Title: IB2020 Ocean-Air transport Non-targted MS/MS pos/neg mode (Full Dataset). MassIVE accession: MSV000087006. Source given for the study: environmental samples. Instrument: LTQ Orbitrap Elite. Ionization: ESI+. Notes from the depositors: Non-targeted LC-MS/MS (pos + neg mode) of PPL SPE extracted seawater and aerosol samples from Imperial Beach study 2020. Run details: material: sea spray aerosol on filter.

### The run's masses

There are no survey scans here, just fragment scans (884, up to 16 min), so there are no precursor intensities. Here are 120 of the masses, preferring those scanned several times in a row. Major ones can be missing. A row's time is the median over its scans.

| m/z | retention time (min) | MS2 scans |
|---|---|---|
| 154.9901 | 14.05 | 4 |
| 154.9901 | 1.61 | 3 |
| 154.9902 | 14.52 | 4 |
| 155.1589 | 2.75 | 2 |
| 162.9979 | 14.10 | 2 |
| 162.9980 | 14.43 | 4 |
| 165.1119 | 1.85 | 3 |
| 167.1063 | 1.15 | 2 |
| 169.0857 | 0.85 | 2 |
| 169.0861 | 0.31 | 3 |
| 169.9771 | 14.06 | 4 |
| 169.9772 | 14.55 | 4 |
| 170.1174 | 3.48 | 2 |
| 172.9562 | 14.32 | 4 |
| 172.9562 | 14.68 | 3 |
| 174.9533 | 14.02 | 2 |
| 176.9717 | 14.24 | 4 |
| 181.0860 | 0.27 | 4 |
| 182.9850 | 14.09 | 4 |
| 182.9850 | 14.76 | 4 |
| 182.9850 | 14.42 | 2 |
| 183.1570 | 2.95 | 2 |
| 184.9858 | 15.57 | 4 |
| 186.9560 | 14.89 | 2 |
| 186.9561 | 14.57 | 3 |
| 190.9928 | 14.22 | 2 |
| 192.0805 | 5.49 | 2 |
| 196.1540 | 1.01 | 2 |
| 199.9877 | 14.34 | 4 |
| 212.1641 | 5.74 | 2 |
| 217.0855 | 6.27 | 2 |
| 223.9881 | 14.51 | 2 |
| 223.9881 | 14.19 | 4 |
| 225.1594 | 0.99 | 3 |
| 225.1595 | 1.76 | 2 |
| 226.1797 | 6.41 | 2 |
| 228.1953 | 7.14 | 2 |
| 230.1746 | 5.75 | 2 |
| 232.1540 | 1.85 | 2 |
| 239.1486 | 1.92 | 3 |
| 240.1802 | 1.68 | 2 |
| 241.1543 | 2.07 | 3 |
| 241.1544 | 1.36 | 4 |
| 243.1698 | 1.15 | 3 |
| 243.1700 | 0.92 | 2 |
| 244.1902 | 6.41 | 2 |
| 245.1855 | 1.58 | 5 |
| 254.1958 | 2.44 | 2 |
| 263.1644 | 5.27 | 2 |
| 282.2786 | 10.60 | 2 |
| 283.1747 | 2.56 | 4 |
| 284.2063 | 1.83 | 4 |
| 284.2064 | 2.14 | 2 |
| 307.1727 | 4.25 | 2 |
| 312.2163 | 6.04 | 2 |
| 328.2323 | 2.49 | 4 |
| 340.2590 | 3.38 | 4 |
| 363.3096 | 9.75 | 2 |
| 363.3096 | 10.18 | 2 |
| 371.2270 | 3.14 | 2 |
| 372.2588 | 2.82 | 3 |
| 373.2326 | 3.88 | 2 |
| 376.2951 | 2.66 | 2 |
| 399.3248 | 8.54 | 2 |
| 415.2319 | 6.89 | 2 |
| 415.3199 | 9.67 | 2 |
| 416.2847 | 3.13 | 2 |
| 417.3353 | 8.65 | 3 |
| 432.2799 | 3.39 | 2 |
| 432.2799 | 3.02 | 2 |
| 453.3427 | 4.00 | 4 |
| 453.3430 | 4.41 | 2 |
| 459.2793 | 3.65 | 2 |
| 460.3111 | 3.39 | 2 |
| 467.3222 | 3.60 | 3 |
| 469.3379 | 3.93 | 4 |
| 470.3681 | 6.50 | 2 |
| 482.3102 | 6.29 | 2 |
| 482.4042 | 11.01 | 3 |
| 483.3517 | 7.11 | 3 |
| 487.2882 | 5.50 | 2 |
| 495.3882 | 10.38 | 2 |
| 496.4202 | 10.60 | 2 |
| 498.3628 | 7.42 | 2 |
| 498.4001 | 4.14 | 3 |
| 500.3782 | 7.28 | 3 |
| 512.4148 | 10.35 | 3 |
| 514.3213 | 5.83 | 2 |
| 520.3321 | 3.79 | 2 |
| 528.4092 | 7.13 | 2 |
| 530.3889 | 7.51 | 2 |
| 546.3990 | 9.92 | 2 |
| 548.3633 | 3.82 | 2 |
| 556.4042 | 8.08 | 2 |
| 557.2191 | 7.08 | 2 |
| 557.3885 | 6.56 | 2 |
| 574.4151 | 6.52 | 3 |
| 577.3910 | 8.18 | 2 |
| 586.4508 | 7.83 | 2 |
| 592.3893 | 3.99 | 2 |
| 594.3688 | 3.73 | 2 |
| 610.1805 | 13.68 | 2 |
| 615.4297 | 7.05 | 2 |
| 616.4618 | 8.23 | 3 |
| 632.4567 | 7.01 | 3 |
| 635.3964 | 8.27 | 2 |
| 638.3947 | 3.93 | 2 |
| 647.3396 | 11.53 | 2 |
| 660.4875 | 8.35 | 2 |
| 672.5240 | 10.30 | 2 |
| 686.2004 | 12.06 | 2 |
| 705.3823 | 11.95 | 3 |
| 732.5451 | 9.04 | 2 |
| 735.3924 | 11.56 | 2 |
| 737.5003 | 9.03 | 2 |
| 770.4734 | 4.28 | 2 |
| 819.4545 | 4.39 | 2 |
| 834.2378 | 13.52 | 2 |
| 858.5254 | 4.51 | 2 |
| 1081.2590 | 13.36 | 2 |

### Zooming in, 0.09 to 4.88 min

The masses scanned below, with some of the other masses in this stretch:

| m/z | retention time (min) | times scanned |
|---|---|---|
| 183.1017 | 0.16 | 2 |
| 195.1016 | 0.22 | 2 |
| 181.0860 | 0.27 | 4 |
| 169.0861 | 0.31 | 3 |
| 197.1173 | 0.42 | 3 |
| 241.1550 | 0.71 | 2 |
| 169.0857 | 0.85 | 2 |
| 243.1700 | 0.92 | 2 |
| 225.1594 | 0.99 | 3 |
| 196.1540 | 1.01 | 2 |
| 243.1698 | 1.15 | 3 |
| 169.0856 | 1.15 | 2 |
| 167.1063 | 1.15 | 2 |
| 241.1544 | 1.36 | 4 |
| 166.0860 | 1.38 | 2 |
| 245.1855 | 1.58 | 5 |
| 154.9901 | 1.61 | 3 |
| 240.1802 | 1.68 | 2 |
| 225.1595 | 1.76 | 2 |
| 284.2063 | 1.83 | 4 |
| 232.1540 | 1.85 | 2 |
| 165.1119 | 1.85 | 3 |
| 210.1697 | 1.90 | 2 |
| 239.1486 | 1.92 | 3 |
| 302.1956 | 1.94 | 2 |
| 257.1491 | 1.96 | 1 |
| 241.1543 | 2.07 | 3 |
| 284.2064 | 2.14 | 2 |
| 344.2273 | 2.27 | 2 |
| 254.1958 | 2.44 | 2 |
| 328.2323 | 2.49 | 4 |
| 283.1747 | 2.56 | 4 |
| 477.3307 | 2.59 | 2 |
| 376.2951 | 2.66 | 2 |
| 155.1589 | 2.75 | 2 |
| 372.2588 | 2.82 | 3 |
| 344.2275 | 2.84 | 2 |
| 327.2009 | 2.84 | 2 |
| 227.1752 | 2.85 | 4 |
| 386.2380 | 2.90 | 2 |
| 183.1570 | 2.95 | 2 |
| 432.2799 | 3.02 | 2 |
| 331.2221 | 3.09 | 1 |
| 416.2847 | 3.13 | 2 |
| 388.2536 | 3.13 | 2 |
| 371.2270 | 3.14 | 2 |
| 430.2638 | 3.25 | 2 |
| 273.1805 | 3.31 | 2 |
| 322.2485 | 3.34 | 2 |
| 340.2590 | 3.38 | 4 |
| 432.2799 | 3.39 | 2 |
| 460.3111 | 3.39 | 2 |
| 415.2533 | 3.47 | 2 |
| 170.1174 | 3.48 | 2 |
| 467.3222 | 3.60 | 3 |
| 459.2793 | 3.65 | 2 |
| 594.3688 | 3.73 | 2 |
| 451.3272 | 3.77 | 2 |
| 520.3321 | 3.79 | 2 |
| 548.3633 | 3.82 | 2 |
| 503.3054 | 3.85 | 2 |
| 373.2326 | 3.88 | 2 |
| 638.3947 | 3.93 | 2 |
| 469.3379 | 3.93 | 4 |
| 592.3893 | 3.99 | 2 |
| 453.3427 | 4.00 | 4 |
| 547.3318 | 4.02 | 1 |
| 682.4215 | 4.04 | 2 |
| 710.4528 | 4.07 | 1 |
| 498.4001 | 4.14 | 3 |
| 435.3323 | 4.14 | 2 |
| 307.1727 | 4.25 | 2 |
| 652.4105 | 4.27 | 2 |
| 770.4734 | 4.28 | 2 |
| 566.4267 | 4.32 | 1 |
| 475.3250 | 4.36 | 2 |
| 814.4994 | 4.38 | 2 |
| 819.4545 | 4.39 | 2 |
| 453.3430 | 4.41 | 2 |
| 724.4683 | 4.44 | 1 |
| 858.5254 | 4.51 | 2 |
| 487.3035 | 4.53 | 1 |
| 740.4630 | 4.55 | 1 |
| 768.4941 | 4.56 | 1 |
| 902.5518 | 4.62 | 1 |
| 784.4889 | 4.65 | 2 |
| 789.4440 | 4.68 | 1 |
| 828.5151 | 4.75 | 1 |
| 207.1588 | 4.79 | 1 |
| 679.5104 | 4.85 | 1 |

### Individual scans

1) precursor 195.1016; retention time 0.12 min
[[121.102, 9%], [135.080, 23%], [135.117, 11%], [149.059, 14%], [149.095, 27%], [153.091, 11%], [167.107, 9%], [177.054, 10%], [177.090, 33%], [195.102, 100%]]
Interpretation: C11H15O3+; most likely C11H14O3 as [M+H]+. No structure assigned.
Peaks:
  195.102: precursor
  177.090: C11H13O2+ loss of H2O
  167.107: C10H15O2+ loss of CO
  153.091: C9H13O2+ loss of C2H2O
  149.095: C10H13O+ loss of CH2O2
  149.059: C9H9O2+ loss of C2H6O
  135.080: C9H11O+ loss of C2H4O2
  121.102: C9H13+ loss of C2H2O3

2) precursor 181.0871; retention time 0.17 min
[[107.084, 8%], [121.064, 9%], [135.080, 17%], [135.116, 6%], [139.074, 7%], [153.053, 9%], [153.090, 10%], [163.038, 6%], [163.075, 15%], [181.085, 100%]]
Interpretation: Small ions: 135.080 C9H11O+.

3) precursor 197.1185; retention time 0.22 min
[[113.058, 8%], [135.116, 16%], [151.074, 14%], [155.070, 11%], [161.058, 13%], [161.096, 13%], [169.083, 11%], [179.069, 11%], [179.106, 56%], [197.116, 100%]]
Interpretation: Small ions: 155.070 C8H11O3+.

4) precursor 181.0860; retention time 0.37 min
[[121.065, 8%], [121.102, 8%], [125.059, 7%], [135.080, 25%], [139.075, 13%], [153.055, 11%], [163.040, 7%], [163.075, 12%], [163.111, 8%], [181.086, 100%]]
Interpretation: C10H13O3+; most likely C10H12O3 as [M+H]+. No structure assigned.
Peaks:
  181.086: precursor
  163.075: C10H11O2+ loss of H2O
  153.055: C8H9O3+ loss of C2H4
  139.075: C8H11O2+ loss of C2H2O
  135.080: C9H11O+ loss of CH2O2
  125.059: C7H9O2+ loss of C3H4O
  121.065: C8H9O+ loss of C2H4O2

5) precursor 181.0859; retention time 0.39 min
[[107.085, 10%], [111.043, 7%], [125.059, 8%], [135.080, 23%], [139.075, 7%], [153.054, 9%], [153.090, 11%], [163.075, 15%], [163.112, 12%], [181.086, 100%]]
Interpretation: C10H13O3+; most likely C10H12O3 as [M+H]+. No structure assigned.
Peaks:
  181.086: precursor
  163.075: C10H11O2+ loss of H2O
  153.090: C9H13O2+ loss of CO
  153.054: C8H9O3+ loss of C2H4
  139.075: C8H11O2+ loss of C2H2O
  135.080: C9H11O+ loss of CH2O2
  125.059: C7H9O2+ loss of C3H4O
  111.043: C6H7O2+ loss of C4H6O
  107.085: C8H11+ loss of C2H2O3

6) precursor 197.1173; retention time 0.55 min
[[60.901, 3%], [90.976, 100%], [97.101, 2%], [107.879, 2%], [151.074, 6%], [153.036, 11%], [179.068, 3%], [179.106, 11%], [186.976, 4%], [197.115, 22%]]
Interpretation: Best ion formula, uncertain: C11H17O3+. A better scan would help confirm this. Some main peaks are unassigned, so the spectrum may be mixed.

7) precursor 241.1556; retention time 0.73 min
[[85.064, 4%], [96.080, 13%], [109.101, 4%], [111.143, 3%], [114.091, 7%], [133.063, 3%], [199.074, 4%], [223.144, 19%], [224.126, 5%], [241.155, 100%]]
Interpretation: Precursor loses H2O to 223.144. Small ions: 114.091 C6H12NO+, 109.101 C8H13+, 96.080 C6H10N+, 85.064 C5H9O+.

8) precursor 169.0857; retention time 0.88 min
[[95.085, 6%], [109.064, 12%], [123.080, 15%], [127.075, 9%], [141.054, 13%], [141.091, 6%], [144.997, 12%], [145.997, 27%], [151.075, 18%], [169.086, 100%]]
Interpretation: C9H13O3+; most likely C9H12O3 as [M+H]+. No structure assigned.
Peaks:
  169.086: precursor
  151.075: C9H11O2+ loss of H2O
  141.091: C8H13O2+ loss of CO
  141.054: C7H9O3+ loss of C2H4
  127.075: C7H11O2+ loss of C2H2O
  123.080: C8H11O+ loss of CH2O2
  109.064: C7H9O+ loss of C2H4O2
  95.085: C7H11+ loss of C2H2O3

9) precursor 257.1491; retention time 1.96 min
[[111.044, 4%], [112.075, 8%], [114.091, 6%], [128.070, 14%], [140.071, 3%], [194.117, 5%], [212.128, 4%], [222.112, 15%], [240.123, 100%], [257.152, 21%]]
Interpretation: Composition C12H21N2O4+; not identified further.
Peaks:
  257.152: precursor
  240.123: C12H18NO4+ loss of NH3
  222.112: C12H16NO3+ loss of H2O + NH3
  212.128: C11H18NO3+ loss of CH3NO
  194.117: C11H16NO2+ loss of CH5NO2
  128.070: C6H10NO2+ loss of C6H11NO2
  114.091: C6H12NO+ loss of C6H9NO3
  112.075: C6H10NO+ loss of C6H11NO3

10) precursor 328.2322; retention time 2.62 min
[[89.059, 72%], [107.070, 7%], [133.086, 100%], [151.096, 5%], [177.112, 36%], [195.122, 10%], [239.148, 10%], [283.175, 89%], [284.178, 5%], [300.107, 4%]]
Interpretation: Tentatively CCOCCOCCOCCOCCOCCOCCO (C14H30O7, [M+NH4]+). Likely class: Organooxygen compounds.
Ranked candidates for C14H30O7 [M+NH4]+:
  0.63 CCOCCOCCOCCOCCOCCOCCO
  0.37 not listed
Peaks:
  283.175: C12H27O7+ loss of C2H7N
  239.148: C10H23O6+ loss of C4H11NO
  195.122: C8H19O5+ loss of C6H15NO2
  177.112: C8H17O4+
  151.096: C6H15O4+ loss of C8H19NO3
  133.086: C6H13O3+
  107.070: C4H11O3+
  89.059: C4H9O2+

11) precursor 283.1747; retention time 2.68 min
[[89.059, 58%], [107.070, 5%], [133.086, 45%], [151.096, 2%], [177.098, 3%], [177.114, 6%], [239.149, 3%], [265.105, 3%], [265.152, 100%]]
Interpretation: Tentatively Hexaethylene glycol, OCCOCCOCCOCCOCCOCCO (C12H26O7, [M+H]+). Likely class: Organooxygen compounds.
Ranked candidates for C12H26O7 [M+H]+:
  0.70 Hexaethylene glycol, OCCOCCOCCOCCOCCOCCO
  0.30 not listed
Peaks:
  133.086: C6H13O3+ loss of C6H14O4
  107.070: C4H11O3+ loss of C8H16O4
  89.059: C4H9O2+ loss of C8H18O5

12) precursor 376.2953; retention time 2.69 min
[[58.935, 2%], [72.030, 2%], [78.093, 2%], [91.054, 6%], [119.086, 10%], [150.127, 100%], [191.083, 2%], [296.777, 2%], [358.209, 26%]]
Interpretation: C22H38N3O2+; most likely C22H37N3O2 as [M+H]+. No structure assigned.
Peaks:
  150.127: C10H16N+
  119.086: C9H11+
  91.054: C7H7+

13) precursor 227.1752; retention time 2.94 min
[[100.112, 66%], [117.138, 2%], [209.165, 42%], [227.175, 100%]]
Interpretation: Tentatively 1,8-diazacyclotetradecane-2,7-dione, O=C1CCCCC(=O)NCCCCCCN1 (C12H22N2O2, [M+H]+).
Ranked candidates for C12H22N2O2 [M+H]+:
  0.65 1,8-diazacyclotetradecane-2,7-dione, O=C1CCCCC(=O)NCCCCCCN1
  0.35 not listed
Peaks:
  227.175: precursor
  209.165: C12H21N2O+ loss of H2O
  100.112: C6H14N+ loss of C6H9NO2

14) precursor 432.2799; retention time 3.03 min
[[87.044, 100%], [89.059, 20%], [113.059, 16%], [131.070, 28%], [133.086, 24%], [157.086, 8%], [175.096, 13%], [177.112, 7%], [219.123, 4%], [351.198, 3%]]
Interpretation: [M+NH4]+ of C18H38O10; probably Nonaethylene glycol, OCCOCCOCCOCCOCCOCCOCCOCCOCCO or a near isomer. Likely class: Organooxygen compounds.
Ranked candidates for C18H38O10 [M+NH4]+:
  0.39 Nonaethylene glycol, OCCOCCOCCOCCOCCOCCOCCOCCOCCO
  0.61 not listed
Peaks:
  219.123: C10H19O5+
  177.112: C8H17O4+
  175.096: C8H15O4+
  157.086: C8H13O3+
  133.086: C6H13O3+
  131.070: C6H11O3+
  113.059: C6H9O2+
  89.059: C4H9O2+
  87.044: C4H7O2+

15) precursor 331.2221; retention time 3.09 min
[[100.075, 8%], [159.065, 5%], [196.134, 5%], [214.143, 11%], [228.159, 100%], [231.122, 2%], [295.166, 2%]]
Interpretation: Best ion formula, uncertain: C16H31N2O5+. Another ion of the same compound would help confirm this.
Peaks:
  228.159: C12H22NO3+ loss of C4H9NO2
  214.143: C11H20NO3+ loss of C5H11NO2
  159.065: C7H11O4+ loss of C9H20N2O
  100.075: C5H10NO+

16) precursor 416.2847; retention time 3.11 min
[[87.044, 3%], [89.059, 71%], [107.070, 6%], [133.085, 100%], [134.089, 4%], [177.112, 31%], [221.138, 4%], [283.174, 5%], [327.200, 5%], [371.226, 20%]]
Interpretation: C18H42NO9+; most likely C18H38O9 as [M+NH4]+. No structure assigned. Likely class: Organooxygen compounds.
Ranked candidates for C18H38O9 [M+NH4]+:
  0.41 3,6,9,12,15,18,21,24-octaoxahexacosan-1-ol, CCOCCOCCOCCOCCOCCOCCOCCOCCO
  0.59 not listed
Peaks:
  371.226: C16H35O9+ loss of C2H7N
  327.200: C14H31O8+ loss of C4H11NO
  283.174: C12H27O7+ loss of C6H15NO2
  177.112: C8H17O4+
  133.085: C6H13O3+
  107.070: C4H11O3+
  89.059: C4H9O2+

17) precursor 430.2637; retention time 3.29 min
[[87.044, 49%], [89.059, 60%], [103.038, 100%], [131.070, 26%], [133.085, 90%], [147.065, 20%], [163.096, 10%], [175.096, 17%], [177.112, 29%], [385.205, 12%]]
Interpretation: Tentatively CCOC(=O)COCCOCCOCCOCCOCCOCCOCCO (C18H36O10, [M+NH4]+). Likely class: Carboxylic acids and derivatives.
Ranked candidates for C18H36O10 [M+NH4]+:
  0.69 CCOC(=O)COCCOCCOCCOCCOCCOCCOCCO
  0.05 COC(=O)CCOCCOCCOCCOCCOCCOCCOCCO
  0.26 not listed
Peaks:
  385.205: C16H33O10+ loss of C2H7N
  177.112: C8H17O4+
  175.096: C8H15O4+
  163.096: C7H15O4+
  147.065: C6H11O4+
  133.085: C6H13O3+
  131.070: C6H11O3+
  103.038: C4H7O3+
  89.059: C4H9O2+
  87.044: C4H7O2+

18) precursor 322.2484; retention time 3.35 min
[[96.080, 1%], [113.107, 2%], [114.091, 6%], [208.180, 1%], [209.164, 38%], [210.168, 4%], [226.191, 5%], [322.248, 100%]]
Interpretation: Best ion formula, uncertain: C18H32N3O2+.
Peaks:
  322.248: precursor
  226.191: C12H24N3O+ loss of C6H8O
  209.164: C12H21N2O+ loss of C6H11NO
  114.091: C6H12NO+
  113.107: C6H13N2+

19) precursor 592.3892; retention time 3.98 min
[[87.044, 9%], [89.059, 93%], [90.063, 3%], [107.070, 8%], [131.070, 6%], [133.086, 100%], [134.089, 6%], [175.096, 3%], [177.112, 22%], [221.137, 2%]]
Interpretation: C26H58NO13+; most likely C26H54O13 as [M+NH4]+. No structure assigned. Likely class: Organooxygen compounds.
Ranked candidates for C26H54O13 [M+NH4]+:
  0.43 CCOCCOCCOCCOCCOCCOCCOCCOCCOCCOCCOCCOCCO
  0.05 OCCOCCOCCOCCOCCOCCCCOCCOCCOCCOCCOCCOCCO
  0.52 not listed
Peaks:
  177.112: C8H17O4+
  133.086: C6H13O3+
  131.070: C6H11O3+
  107.070: C4H11O3+
  89.059: C4H9O2+
  87.044: C4H7O2+

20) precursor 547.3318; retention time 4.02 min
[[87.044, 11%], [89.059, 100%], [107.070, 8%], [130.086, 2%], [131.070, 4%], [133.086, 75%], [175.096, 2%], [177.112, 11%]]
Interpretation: Likely dodecaethylene glycol, OCCOCCOCCOCCOCCOCCOCCOCCOCCOCCOCCOCCO (C24H50O13, [M+H]+). Likely class: Organooxygen compounds.
Ranked candidates for C24H50O13 [M+H]+:
  0.84 dodecaethylene glycol, OCCOCCOCCOCCOCCOCCOCCOCCOCCOCCOCCOCCO
  0.16 not listed
Peaks:
  177.112: C8H17O4+ (*CCOCCOCCOCCO)
  133.086: C6H13O3+ (*CCOCCOCCO)
  107.070: C4H11O3+ (*OCCOCCO)
  89.059: C4H9O2+ (*CCOCCO)
  87.044: C4H7O2+

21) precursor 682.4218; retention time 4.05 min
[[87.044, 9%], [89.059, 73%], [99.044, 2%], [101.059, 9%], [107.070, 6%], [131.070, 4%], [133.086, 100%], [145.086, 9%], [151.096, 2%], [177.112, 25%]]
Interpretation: C29H64NO16+; most likely C29H60O16 as [M+NH4]+. No structure assigned.
Ranked candidates for C29H60O16 [M+NH4]+:
  0.09 OCCOCCOCCOCCOCCOCCOCCOCC(O)COCCOCCOCCOCCOCCOCCO (in silico)
  0.05 COC(O)COCCOCCOCCOCCOCCOCCOCCOCCOCCOCCOCCOCCOCCO
  0.03 OCCOCCOCCOCCOCCOCCOCC(O)CC(O)COCCOCCOCCOCCOCCOCCO (in silico)
  0.83 not listed
Peaks:
  177.112: C8H17O4+
  145.086: C7H13O3+
  133.086: C6H13O3+
  131.070: C6H11O3+
  107.070: C4H11O3+
  101.059: C5H9O2+
  89.059: C4H9O2+
  87.044: C4H7O2+

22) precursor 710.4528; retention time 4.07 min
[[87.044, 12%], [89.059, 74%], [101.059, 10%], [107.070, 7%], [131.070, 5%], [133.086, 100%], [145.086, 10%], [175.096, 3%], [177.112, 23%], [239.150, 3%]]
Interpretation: C31H68NO16+; most likely C31H64O16 as [M+NH4]+. No structure assigned. Likely class: Organooxygen compounds.
Ranked candidates for C31H64O16 [M+NH4]+:
  0.15 COCCOCCOCCOCCOCCOCCOCCOCCOCCOCCOCCOCCOCCOCCOCCO
  0.03 OCCOCCOCCOCCOCCOCCOCCCOCCOCCOCCOCCOCCOCCOCCOCCO (in silico)
  0.03 CC(COCCOCCOCCOCCOCCOCCOCCO)OCCOCCOCCOCCOCCOCCOCCO (in silico)
  0.03 OCCOCCOCCOCCOCCOCCOCCOCCCOCCOCCOCCOCCOCCOCCOCCO (in silico)
  0.76 not listed
Peaks:
  177.112: C8H17O4+
  145.086: C7H13O3+
  133.086: C6H13O3+
  131.070: C6H11O3+
  107.070: C4H11O3+
  101.059: C5H9O2+
  89.059: C4H9O2+
  87.044: C4H7O2+

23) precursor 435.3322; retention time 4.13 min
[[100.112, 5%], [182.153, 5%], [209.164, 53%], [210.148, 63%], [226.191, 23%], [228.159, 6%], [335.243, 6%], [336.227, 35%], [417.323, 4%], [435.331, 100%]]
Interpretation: Best ion formula, uncertain: C24H43N4O3+. A better scan would help confirm this.
Peaks:
  435.331: precursor
  417.323: C24H41N4O2+ loss of H2O
  336.227: C18H30N3O3+ loss of C6H13N
  335.243: C18H31N4O2+ loss of C6H12O
  228.159: C12H22NO3+
  226.191: C12H24N3O+
  210.148: C12H20NO2+
  209.164: C12H21N2O+
  182.153: C11H20NO+
  100.112: C6H14N+

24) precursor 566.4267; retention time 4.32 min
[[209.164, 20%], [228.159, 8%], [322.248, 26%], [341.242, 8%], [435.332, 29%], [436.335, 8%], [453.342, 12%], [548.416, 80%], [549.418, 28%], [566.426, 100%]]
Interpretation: C30H56N5O5+; most likely C30H55N5O5 as [M+H]+. No structure assigned.
Ranked candidates for C30H55N5O5 [M+H]+:
  0.45 O=C1CCCCCNC(=O)CCCCCNC(=O)CCCCCNC(=O)CCCCCNC(=O)CCCCCN1
  0.55 not listed
Peaks:
  566.426: precursor
  548.416: C30H54N5O4+ loss of H2O
  453.342: C24H45N4O4+ loss of C6H11NO
  435.332: C24H43N4O3+ loss of C6H13NO2
  341.242: C18H33N2O4+
  322.248: C18H32N3O2+
  228.159: C12H22NO3+
  209.164: C12H21N2O+

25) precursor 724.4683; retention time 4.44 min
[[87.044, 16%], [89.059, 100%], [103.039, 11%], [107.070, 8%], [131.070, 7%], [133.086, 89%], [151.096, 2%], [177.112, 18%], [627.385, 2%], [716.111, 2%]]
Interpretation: Best ion formula, uncertain: C32H70NO16+.
Ranked candidates for C32H66O16 [M+NH4]+:
  0.11 OCCOCCOCCOCCOCCOCCOCCOCCCCOCCOCCOCCOCCOCCOCCOCCO (in silico)
  0.04 CCOCCOCCOCCOCCOCCOCCOCCOCCOCCOCCOCCOCCOCCOCCOCCO
  0.85 not listed
Peaks:
  177.112: C8H17O4+
  133.086: C6H13O3+
  131.070: C6H11O3+
  107.070: C4H11O3+
  103.039: C4H7O3+
  89.059: C4H9O2+
  87.044: C4H7O2+

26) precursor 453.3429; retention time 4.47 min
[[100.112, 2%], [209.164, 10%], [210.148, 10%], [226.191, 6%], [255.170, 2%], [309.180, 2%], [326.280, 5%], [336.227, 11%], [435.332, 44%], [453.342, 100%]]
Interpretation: Tentatively O=C1CCCCC(=O)NCCCCCCNC(=O)CCCCC(=O)NCCCCCCN1 (C24H44N4O4, [M+H]+). Likely class: Lactams.
Ranked candidates for C24H44N4O4 [M+H]+:
  0.63 O=C1CCCCC(=O)NCCCCCCNC(=O)CCCCC(=O)NCCCCCCN1
  0.08 O=C1CCCCCNC(=O)CCCCCNC(=O)CCCCCNC(=O)CCCCCN1
  0.29 not listed
Peaks:
  453.342: precursor
  435.332: C24H43N4O3+ loss of H2O
  336.227: C18H30N3O3+ loss of C6H15NO
  326.280: C18H36N3O2+ loss of C6H9NO2
  309.180: C16H25N2O4+ loss of C8H20N2
  255.170: C13H23N2O3+ loss of C11H22N2O
  226.191: C12H24N3O+
  210.148: C12H20NO2+
  209.164: C12H21N2O+
  100.112: C6H14N+

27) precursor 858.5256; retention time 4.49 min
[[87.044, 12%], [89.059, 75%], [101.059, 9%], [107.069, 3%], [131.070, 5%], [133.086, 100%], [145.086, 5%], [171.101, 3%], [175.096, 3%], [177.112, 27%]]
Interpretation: Best ion formula, uncertain: C37H80NO20+.
Peaks:
  177.112: C8H17O4+
  145.086: C7H13O3+
  133.086: C6H13O3+
  131.070: C6H11O3+
  101.059: C5H9O2+
  89.059: C4H9O2+
  87.044: C4H7O2+

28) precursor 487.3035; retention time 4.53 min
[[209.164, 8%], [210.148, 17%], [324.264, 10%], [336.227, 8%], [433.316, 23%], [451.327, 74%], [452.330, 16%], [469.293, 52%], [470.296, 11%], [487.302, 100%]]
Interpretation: Precursor loses H2O to 469.293, HCl to 451.327. Candidate ion formulas, none certain: C24H44ClN4O4+, score 0.09.

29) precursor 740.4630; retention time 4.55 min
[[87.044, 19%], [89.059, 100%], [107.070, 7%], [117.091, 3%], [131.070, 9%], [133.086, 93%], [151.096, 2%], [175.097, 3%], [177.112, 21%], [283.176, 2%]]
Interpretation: Likely HO-PEG16-OH, OCCOCCOCCOCCOCCOCCOCCOCCOCCOCCOCCOCCOCCOCCOCCOCCO (C32H66O17, [M+NH4]+). Likely class: Organooxygen compounds.
Ranked candidates for C32H66O17 [M+NH4]+:
  0.84 HO-PEG16-OH, OCCOCCOCCOCCOCCOCCOCCOCCOCCOCCOCCOCCOCCOCCOCCOCCO
  0.16 not listed
Peaks:
  177.112: C8H17O4+ (*CCOCCOCCOCCO)
  133.086: C6H13O3+ (*CCOCCOCCO)
  131.070: C6H11O3+
  107.070: C4H11O3+ (*OCCOCCO)
  89.059: C4H9O2+ (*CCOCCO)
  87.044: C4H7O2+

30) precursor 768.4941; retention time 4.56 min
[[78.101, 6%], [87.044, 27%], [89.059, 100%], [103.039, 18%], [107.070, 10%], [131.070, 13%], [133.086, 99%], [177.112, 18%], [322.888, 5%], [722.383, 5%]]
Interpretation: C34H74NO17+; most likely C34H70O17 as [M+NH4]+. No structure assigned. Likely class: Organooxygen compounds.
Ranked candidates for C34H70O17 [M+NH4]+:
  0.14 CCOCCOCCOCCOCCOCCOCCOCCOCCOCCOCCOCCOCCOCCOCCOCCOCCO (in silico)
  0.86 not listed
Peaks:
  177.112: C8H17O4+
  133.086: C6H13O3+
  131.070: C6H11O3+
  107.070: C4H11O3+
  103.039: C4H7O3+
  89.059: C4H9O2+
  87.044: C4H7O2+

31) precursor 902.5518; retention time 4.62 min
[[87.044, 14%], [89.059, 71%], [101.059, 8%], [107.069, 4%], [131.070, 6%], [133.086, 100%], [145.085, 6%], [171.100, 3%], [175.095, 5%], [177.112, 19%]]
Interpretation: Best ion formula, uncertain: C39H84NO21+.
Peaks:
  177.112: C8H17O4+
  175.095: C8H15O4+
  145.085: C7H13O3+
  133.086: C6H13O3+
  131.070: C6H11O3+
  101.059: C5H9O2+
  89.059: C4H9O2+
  87.044: C4H7O2+

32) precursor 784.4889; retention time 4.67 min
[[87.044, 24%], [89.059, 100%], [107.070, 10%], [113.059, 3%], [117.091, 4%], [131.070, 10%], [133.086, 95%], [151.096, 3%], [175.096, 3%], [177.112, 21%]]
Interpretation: Likely HO-PEG17-OH, OCCOCCOCCOCCOCCOCCOCCOCCOCCOCCOCCOCCOCCOCCOCCOCCOCCO (C34H70O18, [M+NH4]+). Likely class: Organooxygen compounds.
Ranked candidates for C34H70O18 [M+NH4]+:
  0.87 HO-PEG17-OH, OCCOCCOCCOCCOCCOCCOCCOCCOCCOCCOCCOCCOCCOCCOCCOCCOCCO
  0.13 not listed
Peaks:
  177.112: C8H17O4+ (*CCOCCOCCOCCO)
  133.086: C6H13O3+ (*CCOCCOCCO)
  131.070: C6H11O3+
  107.070: C4H11O3+ (*OCCOCCO)
  89.059: C4H9O2+ (*CCOCCO)
  87.044: C4H7O2+

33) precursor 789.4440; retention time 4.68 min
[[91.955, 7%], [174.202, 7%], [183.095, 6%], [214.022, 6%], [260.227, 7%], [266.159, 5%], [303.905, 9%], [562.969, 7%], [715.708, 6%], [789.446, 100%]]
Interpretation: Appears at about the same time as scan 32, and the two masses fit one molecule, C34H70O18, as [M+NH4]+ there and [M+Na]+ here. So this ion is probably C34H70NaO18+.

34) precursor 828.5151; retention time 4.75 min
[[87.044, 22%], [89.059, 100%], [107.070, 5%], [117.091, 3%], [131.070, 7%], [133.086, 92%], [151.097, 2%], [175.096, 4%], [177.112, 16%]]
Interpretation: Likely OCCOCCOCCOCCOCCOCCOCCOCCOCCOCCOCCOCCOCCOCCOCCOCCOCCOCCO (C36H74O19, [M+NH4]+). Likely class: Organooxygen compounds.
Ranked candidates for C36H74O19 [M+NH4]+:
  0.70 OCCOCCOCCOCCOCCOCCOCCOCCOCCOCCOCCOCCOCCOCCOCCOCCOCCOCCO
  0.30 not listed
Peaks:
  177.112: C8H17O4+ (*CCOCCOCCOCCO)
  133.086: C6H13O3+ (*CCOCCOCCO)
  131.070: C6H11O3+
  107.070: C4H11O3+ (*OCCOCCO)
  89.059: C4H9O2+ (*CCOCCO)
  87.044: C4H7O2+

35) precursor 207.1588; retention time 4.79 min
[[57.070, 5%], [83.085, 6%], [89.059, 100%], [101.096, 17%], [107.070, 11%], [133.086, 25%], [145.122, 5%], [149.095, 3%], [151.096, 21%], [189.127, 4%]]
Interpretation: Tentatively Triethylene glycol monobutyl ether, CCCCOCCOCCOCCO (C10H22O4, [M+H]+). Likely class: Organooxygen compounds.
Ranked candidates for C10H22O4 [M+H]+:
  0.64 Triethylene glycol monobutyl ether, CCCCOCCOCCOCCO
  0.36 not listed
Peaks:
  151.096: C6H15O4+ loss of C4H8
  145.122: C8H17O2+ loss of C2H6O2
  133.086: C6H13O3+ loss of C4H10O
  107.070: C4H11O3+ loss of C6H12O
  101.096: C6H13O+ loss of C4H10O3
  89.059: C4H9O2+ loss of C6H14O2
  83.085: C6H11+
  57.070: C4H9+ loss of C6H14O4

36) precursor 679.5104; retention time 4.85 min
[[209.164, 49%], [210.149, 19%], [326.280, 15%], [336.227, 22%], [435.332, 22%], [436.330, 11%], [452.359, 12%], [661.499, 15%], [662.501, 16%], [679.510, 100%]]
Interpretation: Tentatively O=C1CCCCC(=O)NCCCCCCNC(=O)CCCCC(=O)NCCCCCCNC(=O)CCCCC(=O)NCCCCCCN1 (C36H66N6O6, [M+H]+).
Ranked candidates for C36H66N6O6 [M+H]+:
  0.57 O=C1CCCCC(=O)NCCCCCCNC(=O)CCCCC(=O)NCCCCCCNC(=O)CCCCC(=O)NCCCCCCN1
  0.43 not listed
Peaks:
  679.510: precursor
  661.499: C36H65N6O5+ loss of H2O
  452.359: C24H46N5O3+
  436.330: C25H44N2O4+•
  435.332: C24H43N4O3+
  336.227: C18H30N3O3+
  326.280: C18H36N3O2+
  210.149: C12H20NO2+
  209.164: C12H21N2O+

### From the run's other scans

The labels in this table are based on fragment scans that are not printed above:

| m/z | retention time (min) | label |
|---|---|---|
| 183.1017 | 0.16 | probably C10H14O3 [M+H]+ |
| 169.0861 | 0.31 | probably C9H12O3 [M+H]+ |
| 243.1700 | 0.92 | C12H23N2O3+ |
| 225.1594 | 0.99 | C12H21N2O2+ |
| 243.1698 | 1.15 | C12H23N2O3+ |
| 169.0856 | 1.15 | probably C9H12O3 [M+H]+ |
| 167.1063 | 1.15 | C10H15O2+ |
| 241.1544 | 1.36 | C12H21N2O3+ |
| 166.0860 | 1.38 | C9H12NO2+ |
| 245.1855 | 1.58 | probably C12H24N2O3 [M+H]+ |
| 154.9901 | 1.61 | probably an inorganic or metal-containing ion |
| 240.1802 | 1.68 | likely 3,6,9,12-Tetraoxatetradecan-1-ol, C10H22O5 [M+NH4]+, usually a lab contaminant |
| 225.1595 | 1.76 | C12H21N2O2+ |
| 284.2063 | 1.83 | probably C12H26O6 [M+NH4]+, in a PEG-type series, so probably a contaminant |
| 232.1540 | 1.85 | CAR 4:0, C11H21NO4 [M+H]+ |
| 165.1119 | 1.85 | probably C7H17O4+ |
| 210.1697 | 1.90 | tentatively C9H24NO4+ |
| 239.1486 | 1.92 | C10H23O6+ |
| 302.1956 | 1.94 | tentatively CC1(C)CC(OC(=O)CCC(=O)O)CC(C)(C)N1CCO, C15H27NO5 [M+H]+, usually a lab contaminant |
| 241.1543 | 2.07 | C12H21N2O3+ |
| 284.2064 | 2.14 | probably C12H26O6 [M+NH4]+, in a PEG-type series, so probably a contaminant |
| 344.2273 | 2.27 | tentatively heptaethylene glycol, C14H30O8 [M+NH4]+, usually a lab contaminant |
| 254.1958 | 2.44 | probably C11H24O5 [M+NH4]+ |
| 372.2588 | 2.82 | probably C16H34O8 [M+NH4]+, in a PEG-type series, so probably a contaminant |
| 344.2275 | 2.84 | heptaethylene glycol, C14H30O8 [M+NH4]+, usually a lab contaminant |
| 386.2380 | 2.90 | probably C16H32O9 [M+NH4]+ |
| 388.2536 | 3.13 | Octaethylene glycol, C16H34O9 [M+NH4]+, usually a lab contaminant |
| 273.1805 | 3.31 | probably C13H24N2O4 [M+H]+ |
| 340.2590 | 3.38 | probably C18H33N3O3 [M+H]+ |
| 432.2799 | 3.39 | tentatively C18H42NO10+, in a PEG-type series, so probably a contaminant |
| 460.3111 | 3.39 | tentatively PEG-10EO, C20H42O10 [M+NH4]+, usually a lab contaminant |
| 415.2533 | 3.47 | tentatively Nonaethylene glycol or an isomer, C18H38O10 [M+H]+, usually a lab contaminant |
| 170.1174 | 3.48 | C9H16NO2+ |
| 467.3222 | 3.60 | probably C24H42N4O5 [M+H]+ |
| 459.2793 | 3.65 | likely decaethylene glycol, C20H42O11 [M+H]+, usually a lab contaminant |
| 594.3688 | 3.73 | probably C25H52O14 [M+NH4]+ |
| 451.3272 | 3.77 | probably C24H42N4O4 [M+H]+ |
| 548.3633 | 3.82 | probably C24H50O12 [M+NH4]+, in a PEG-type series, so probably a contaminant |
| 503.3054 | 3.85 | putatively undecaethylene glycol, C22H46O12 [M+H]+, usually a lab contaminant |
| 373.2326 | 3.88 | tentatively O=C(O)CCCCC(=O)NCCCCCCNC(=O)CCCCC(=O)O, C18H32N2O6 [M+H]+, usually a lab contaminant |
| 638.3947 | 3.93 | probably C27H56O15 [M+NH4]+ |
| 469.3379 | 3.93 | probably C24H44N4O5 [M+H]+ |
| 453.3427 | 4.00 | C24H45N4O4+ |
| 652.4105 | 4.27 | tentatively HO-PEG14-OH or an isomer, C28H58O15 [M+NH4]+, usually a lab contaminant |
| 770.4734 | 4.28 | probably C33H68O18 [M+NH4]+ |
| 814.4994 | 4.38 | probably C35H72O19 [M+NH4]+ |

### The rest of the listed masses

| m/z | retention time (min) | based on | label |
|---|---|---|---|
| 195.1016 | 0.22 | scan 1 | probably C11H14O3 [M+H]+ |
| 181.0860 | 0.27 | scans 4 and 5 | probably C10H12O3 [M+H]+ |
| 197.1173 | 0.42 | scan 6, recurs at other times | tentatively C11H17O3+ (the spectrum may be mixed) (perhaps background, or a peak's tail) |
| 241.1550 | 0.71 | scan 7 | unassigned |
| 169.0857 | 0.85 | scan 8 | probably C9H12O3 [M+H]+ |
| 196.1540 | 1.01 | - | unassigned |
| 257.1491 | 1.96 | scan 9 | C12H21N2O4+ |
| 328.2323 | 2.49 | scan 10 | tentatively CCOCCOCCOCCOCCOCCOCCO, C14H30O7 [M+NH4]+, usually a lab contaminant |
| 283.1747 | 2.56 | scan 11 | tentatively Hexaethylene glycol, C12H26O7 [M+H]+, usually a lab contaminant |
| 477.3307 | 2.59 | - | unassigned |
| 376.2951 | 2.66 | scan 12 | probably C22H37N3O2 [M+H]+ |
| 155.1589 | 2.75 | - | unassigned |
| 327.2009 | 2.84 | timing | probably [M+H]+ of the molecule that gives 344.2275 (heptaethylene glycol), usually a lab contaminant |
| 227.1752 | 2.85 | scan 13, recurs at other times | tentatively 1,8-diazacyclotetradecane-2,7-dione, C12H22N2O2 [M+H]+, usually a lab contaminant (perhaps background, or a peak's tail) |
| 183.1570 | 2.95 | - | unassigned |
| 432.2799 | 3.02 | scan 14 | likely Nonaethylene glycol or an isomer, C18H38O10 [M+NH4]+, usually a lab contaminant |
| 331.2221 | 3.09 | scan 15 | tentatively C16H31N2O5+ |
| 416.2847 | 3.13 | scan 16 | probably C18H38O9 [M+NH4]+, in a PEG-type series, so probably a contaminant |
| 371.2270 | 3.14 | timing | probably [M+H]+ of the molecule that gives 388.2536 (Octaethylene glycol), usually a lab contaminant |
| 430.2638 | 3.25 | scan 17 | tentatively CCOC(=O)COCCOCCOCCOCCOCCOCCOCCO, C18H36O10 [M+NH4]+, usually a lab contaminant |
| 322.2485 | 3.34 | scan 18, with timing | probably [M+H-H2O]+ of the molecule that gives 340.2590 (C18H33N3O3) |
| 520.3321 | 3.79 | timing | probably [M+NH4]+ of the molecule that gives 503.3054 (putatively undecaethylene glycol), usually a lab contaminant |
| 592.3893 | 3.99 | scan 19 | probably C26H54O13 [M+NH4]+, in a PEG-type series, so probably a contaminant |
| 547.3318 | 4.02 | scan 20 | likely dodecaethylene glycol, C24H50O13 [M+H]+, usually a lab contaminant |
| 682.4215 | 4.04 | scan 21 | probably C29H60O16 [M+NH4]+ |
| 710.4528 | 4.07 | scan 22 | probably C31H64O16 [M+NH4]+ |
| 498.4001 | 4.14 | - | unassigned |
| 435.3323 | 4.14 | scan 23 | tentatively C24H43N4O3+ |
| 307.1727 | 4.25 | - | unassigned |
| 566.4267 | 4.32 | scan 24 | probably C30H55N5O5 [M+H]+ |
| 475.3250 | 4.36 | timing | probably [M+Na]+ of the molecule that gives 453.3430 (tentatively O=C1CCCCC(=O)NCCCCCCNC(=O)CCCCC(=O)NCCCCCCN1), usually a lab contaminant |
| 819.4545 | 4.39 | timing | probably [M+Na]+ of the molecule that gives 814.4994 (C35H72O19) |
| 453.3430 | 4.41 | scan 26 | tentatively O=C1CCCCC(=O)NCCCCCCNC(=O)CCCCC(=O)NCCCCCCN1, C24H44N4O4 [M+H]+, usually a lab contaminant |
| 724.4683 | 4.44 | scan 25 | tentatively C32H70NO16+ |
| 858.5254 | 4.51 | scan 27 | tentatively C37H80NO20+ |
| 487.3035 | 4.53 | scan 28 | unassigned |
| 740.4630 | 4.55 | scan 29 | likely HO-PEG16-OH, C32H66O17 [M+NH4]+, usually a lab contaminant |
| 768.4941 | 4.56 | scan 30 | probably C34H70O17 [M+NH4]+ |
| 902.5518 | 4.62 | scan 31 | tentatively C39H84NO21+ |
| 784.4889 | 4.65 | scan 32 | likely HO-PEG17-OH, C34H70O18 [M+NH4]+, usually a lab contaminant |
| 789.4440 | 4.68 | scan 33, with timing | probably [M+Na]+ of the molecule that gives 784.4889 (likely HO-PEG17-OH), usually a lab contaminant |
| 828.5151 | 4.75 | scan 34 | likely OCCOCCOCCOCCOCCOCCOCCOCCOCCOCCOCCOCCOCCOCCOCCOCCOCCOCCO, C36H74O19 [M+NH4]+, usually a lab contaminant |
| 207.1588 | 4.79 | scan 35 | tentatively Triethylene glycol monobutyl ether, C10H22O4 [M+H]+, usually a lab contaminant |
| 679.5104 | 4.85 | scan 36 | tentatively O=C1CCCCC(=O)NCCCCCCNC(=O)CCCCC(=O)NCCCCCCNC(=O)CCCCC(=O)NCCCCCCN1, C36H66N6O6 [M+H]+, usually a lab contaminant |

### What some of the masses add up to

- At 2.84 min, 2 masses probably come from one molecule, heptaethylene glycol (C14H30O8), usually a lab contaminant: 344.2275 [M+NH4]+ and 327.2009 [M+H]+.
- At 3.13 min, 2 masses probably come from one molecule, Octaethylene glycol (C16H34O9), usually a lab contaminant: 388.2536 [M+NH4]+ and 371.2270 [M+H]+.
- At 3.38 min, 2 masses probably come from one molecule, C18H33N3O3: 340.2590 [M+H]+ and 322.2485 [M+H-H2O]+.
- At 3.85 min, 2 masses probably come from one molecule, putatively undecaethylene glycol (C22H46O12), usually a lab contaminant: 503.3054 [M+H]+ and 520.3321 [M+NH4]+.
- At 4.38 min, 2 masses probably come from one molecule, C35H72O19: 814.4994 [M+NH4]+ and 819.4545 [M+Na]+.
- At 4.41 min, 2 masses probably come from one molecule, tentatively O=C1CCCCC(=O)NCCCCCCNC(=O)CCCCC(=O)NCCCCCCN1 (C24H44N4O4), usually a lab contaminant: 453.3430 [M+H]+ and 475.3250 [M+Na]+.
- At 4.65 min, 2 masses probably come from one molecule, likely HO-PEG17-OH (C34H70O18), usually a lab contaminant: 784.4889 [M+NH4]+ and 789.4440 [M+Na]+.